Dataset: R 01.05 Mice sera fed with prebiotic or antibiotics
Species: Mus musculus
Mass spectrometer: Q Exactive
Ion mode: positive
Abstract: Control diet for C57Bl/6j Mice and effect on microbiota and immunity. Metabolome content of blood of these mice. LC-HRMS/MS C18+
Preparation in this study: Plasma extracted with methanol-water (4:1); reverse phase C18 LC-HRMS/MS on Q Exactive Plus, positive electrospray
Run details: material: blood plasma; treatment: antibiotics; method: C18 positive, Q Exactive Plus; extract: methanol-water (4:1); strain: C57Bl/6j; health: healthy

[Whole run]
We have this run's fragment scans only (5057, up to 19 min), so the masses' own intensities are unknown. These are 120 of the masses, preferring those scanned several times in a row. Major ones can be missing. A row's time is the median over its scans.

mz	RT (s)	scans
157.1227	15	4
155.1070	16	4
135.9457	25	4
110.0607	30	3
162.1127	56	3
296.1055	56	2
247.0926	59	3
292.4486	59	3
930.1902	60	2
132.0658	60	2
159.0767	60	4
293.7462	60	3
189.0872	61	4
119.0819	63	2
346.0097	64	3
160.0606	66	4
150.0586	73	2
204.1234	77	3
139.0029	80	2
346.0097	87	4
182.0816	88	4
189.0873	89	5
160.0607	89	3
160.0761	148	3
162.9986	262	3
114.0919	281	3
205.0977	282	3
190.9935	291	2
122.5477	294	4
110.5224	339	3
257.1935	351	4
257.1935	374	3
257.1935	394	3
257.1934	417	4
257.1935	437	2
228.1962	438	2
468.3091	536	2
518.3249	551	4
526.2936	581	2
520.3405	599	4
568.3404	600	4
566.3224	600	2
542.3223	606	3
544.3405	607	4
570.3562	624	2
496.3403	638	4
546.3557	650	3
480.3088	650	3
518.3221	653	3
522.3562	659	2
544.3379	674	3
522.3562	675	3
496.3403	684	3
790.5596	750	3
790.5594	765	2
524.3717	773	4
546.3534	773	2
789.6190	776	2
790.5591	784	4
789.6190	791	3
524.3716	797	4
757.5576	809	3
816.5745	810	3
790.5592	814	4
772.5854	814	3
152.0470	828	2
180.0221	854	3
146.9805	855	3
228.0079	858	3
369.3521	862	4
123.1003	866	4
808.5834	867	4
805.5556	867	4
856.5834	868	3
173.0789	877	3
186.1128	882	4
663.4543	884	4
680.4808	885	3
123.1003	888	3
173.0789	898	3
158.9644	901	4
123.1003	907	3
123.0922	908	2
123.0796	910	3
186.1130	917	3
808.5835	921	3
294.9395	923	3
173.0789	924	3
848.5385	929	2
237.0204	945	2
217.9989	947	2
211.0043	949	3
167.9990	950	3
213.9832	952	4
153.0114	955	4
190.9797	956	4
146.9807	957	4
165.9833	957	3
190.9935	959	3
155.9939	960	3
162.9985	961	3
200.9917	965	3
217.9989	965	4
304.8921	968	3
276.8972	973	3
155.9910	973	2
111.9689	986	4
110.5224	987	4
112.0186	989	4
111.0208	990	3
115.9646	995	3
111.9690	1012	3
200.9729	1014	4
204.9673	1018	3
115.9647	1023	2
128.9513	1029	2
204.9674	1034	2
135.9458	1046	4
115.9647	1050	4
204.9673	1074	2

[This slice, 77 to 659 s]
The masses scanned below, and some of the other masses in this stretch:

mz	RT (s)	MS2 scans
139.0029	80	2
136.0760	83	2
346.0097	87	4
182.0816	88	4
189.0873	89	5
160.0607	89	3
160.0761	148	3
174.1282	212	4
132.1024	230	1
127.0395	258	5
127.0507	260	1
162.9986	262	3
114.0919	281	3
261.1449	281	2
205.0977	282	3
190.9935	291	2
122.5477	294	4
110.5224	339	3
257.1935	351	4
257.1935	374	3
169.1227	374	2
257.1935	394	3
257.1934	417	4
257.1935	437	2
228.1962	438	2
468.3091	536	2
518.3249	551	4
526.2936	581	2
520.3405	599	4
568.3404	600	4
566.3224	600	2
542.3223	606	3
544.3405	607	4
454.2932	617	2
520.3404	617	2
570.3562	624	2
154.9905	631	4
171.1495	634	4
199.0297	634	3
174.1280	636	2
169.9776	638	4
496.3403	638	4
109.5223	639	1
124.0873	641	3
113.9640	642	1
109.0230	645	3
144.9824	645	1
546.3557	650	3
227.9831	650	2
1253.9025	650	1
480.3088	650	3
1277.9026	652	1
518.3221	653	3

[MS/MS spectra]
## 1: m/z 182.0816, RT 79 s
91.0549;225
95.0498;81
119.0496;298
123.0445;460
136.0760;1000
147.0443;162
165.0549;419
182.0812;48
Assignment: Tyrosine, C9H11NO3, [M+H]+, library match (level 2). SMILES NC(Cc1ccc(O)cc1)C(=O)O Stereochemistry is not determined.
Peak assignments: 182.0812 precursor; 165.0549 C9H9O3+; 147.0443 C9H7O2+; 136.0760 C8H10NO+; 123.0445 C7H7O2+; 119.0496 C8H7O+; 95.0498 C6H7O+; 91.0549 C7H7+

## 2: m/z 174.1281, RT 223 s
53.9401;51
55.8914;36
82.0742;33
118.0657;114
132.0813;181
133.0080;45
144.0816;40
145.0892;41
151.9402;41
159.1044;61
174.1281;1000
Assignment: The ion is C12H16N+. (p = 1.00).
Candidates for C12H15N [M+H]+, with the chance of each: 2,2,4-Trimethyl-1,2-dihydroquinoline, CC1=CC(C)(C)Nc2ccccc21 0.32; not listed 0.68
Peak assignments: 174.1281 precursor; 159.1044 C11H13N+•; 145.0892 C10H11N+•; 144.0816 C10H10N+; 132.0813 C9H10N+; 118.0657 C8H8N+

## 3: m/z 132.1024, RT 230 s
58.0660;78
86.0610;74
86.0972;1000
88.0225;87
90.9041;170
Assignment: Likely formula C6H13NO2 ([M+H]+, ion C6H14NO2+). (p = 0.99).
Candidates for C6H13NO2 [M+H]+, with the chance of each: Leucine, CC(C)CC(N)C(=O)O 0.35; Isoleucine, CCC(C)C(N)C(=O)O 0.05; not listed 0.60
Peak assignments: 86.0972 C5H12N+; 86.0610 C4H8NO+; 58.0660 C3H8N+

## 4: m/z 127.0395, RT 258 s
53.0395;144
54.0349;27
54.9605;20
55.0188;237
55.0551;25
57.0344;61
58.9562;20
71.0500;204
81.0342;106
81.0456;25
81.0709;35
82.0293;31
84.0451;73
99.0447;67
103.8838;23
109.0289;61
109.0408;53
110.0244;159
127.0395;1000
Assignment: The ion is C6H7O3+. (p = 1.00).
Peak assignments: 127.0395 precursor; 109.0289 C6H5O2+; 99.0447 C5H7O2+; 81.0342 C5H5O+; 71.0500 C4H7O+; 57.0344 C3H5O+; 55.0551 C4H7+; 55.0188 C3H3O+; 53.0395 C4H5+

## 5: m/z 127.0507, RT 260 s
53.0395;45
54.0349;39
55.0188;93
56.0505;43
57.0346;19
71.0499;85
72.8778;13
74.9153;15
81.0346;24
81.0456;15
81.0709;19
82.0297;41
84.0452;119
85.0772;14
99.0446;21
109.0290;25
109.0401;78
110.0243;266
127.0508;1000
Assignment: Level 3: C5H6N2O2 | [M+H]+ | Thymine or isomer | Cc1cnc(O)nc1O.
Peak assignments: 127.0508 precursor; 110.0243 C5H4NO2+; 109.0401 C5H5N2O+; 84.0452 C4H6NO+; 82.0297 C4H4NO+; 81.0456 C4H5N2+; 56.0505 C3H6N+; 54.0349 C3H4N+

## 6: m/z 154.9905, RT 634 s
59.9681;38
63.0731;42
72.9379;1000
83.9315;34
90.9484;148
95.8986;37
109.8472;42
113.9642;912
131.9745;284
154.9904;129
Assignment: Likely inorganic or metal-containing ion. (p = 0.80)

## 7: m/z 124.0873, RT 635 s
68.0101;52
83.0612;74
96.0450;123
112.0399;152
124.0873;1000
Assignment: Best ion formula, uncertain: C6H10N3+. A better scan would help confirm this.

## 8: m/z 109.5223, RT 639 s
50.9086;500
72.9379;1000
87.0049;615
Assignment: Likely inorganic or metal-containing ion. (p = 0.80)

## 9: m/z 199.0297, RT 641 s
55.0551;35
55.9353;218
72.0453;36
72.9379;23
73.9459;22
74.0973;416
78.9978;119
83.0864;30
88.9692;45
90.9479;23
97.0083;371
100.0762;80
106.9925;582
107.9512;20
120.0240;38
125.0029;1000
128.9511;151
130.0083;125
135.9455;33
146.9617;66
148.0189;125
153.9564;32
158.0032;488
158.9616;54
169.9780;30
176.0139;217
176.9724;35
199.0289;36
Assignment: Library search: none. Formula: undetermined.

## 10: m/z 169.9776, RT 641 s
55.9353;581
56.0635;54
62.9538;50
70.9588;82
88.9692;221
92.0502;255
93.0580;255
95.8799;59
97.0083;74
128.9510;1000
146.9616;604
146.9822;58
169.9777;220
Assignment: Likely inorganic or metal-containing ion. (p = 0.80)

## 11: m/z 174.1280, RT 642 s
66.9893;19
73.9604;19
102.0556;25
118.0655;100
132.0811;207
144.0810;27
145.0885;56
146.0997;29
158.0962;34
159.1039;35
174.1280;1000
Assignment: [M+H]+ of C12H15N, probably 2,2,4-Trimethyl-1,2-dihydroquinoline, CC1=CC(C)(C)Nc2ccccc21. A better scan would help confirm this. (p = 0.87).
Candidates for C12H15N [M+H]+, with the chance of each: 2,2,4-Trimethyl-1,2-dihydroquinoline, CC1=CC(C)(C)Nc2ccccc21 0.87; not listed 0.13
Peak assignments: 174.1280 precursor; 145.0885 C10H11N+•; 144.0810 C10H10N+; 132.0811 C9H10N+; 118.0655 C8H8N+

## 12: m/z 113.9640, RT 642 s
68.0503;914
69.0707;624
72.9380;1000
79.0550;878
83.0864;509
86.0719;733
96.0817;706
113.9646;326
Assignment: Probably not a sample metabolite as such: iron adduct ion, FeC2H4NO+. A better scan would help confirm this. (p = 0.95)

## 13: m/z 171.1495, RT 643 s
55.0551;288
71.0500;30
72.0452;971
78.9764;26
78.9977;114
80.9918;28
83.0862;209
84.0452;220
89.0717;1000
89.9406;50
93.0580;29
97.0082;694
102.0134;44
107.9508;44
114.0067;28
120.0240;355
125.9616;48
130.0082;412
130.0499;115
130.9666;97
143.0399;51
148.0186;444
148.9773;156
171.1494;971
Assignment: Likely formula C9H18N2O ([M+H]+, ion C9H19N2O+). (p = 0.79).
Candidates for C9H18N2O [M+H]+, with the chance of each: 3-Cyclohexyl-1,1-dimethylurea, CN(C)C(=O)NC1CCCCC1 0.43; not listed 0.57
Peak assignments: 171.1494 precursor; 89.0717 C3H9N2O+; 84.0452 C4H6NO+; 83.0862 C6H11+; 72.0452 C3H6NO+; 55.0551 C4H7+

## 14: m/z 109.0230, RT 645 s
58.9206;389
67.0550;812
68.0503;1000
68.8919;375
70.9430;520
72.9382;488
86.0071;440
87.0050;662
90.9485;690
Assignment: Likely inorganic or metal-containing ion. A better scan would help confirm this. (p = 0.78)

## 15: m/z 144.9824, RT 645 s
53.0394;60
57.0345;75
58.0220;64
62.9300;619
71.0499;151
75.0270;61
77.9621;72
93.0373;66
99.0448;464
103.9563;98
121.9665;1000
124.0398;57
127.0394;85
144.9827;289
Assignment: Likely inorganic or metal-containing ion. A better scan would help confirm this. (p = 0.78)

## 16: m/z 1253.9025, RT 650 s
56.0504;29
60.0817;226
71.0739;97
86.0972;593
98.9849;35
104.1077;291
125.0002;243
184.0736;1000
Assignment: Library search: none. Formula: undetermined.

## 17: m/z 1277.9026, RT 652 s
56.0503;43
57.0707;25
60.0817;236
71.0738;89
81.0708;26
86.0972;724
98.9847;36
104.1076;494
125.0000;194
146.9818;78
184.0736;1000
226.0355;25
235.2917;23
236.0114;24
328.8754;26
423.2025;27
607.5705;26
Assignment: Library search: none. Formula: undetermined.

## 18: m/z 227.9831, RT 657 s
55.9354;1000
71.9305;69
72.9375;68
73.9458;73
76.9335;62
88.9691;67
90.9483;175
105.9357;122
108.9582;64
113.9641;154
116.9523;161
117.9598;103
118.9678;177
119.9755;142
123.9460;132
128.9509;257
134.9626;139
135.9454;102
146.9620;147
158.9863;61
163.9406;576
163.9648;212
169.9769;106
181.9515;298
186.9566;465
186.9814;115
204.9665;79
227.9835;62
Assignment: Likely inorganic or metal-containing ion. (p = 0.80)

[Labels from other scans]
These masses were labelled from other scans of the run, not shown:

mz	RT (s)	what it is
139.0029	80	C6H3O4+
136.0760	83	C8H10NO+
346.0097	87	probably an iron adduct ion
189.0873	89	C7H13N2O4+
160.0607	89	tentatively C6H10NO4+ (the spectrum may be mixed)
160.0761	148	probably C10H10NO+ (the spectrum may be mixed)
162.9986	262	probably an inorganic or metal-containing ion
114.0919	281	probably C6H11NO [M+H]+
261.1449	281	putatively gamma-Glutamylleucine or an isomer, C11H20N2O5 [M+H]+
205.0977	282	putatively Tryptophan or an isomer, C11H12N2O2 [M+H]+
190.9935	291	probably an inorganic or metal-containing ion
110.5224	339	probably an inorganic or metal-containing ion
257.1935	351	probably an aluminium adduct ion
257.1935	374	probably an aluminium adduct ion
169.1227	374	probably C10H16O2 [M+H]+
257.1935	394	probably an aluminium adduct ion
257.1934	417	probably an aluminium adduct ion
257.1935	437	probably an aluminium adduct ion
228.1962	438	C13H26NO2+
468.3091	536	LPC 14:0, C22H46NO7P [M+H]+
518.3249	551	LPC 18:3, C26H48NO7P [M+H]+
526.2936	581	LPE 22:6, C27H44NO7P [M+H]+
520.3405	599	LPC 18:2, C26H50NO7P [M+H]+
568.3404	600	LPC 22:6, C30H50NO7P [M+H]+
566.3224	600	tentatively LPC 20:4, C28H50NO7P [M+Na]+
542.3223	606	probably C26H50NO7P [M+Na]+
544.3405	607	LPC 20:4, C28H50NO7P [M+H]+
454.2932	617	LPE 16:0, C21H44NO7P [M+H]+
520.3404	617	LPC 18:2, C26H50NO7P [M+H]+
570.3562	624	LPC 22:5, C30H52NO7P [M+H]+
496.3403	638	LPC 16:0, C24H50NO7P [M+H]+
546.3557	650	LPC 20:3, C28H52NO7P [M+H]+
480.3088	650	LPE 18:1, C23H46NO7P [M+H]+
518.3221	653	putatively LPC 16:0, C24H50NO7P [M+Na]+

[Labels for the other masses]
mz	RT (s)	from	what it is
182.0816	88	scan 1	putatively Tyrosine, C9H11NO3 [M+H]+
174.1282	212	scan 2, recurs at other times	C12H16N+ (perhaps background, or a peak's tail)
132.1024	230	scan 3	probably C6H13NO2 [M+H]+
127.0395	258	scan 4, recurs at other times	C6H7O3+ (perhaps background, or a peak's tail)
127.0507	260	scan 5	tentatively Thymine or an isomer, C5H6N2O2 [M+H]+
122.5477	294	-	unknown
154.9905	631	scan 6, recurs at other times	probably an inorganic or metal-containing ion (perhaps background, or a peak's tail)
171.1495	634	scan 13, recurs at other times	probably C9H18N2O [M+H]+ (perhaps background, or a peak's tail)
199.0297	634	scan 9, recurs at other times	unknown (perhaps background, or a peak's tail)
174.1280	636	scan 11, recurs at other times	likely 2,2,4-Trimethyl-1,2-dihydroquinoline, C12H15N [M+H]+, usually a lab contaminant (perhaps background, or a peak's tail)
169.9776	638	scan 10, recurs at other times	probably an inorganic or metal-containing ion (perhaps background, or a peak's tail)
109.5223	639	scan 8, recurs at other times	probably an inorganic or metal-containing ion (perhaps background, or a peak's tail)
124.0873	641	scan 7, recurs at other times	tentatively C6H10N3+ (perhaps background, or a peak's tail)
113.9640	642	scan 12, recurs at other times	probably an iron adduct ion (perhaps background, or a peak's tail)
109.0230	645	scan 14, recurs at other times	probably an inorganic or metal-containing ion (perhaps background, or a peak's tail)
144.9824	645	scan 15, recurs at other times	probably an inorganic or metal-containing ion (perhaps background, or a peak's tail)
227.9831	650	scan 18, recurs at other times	probably an inorganic or metal-containing ion (perhaps background, or a peak's tail)
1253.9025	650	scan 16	unknown
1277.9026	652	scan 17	unknown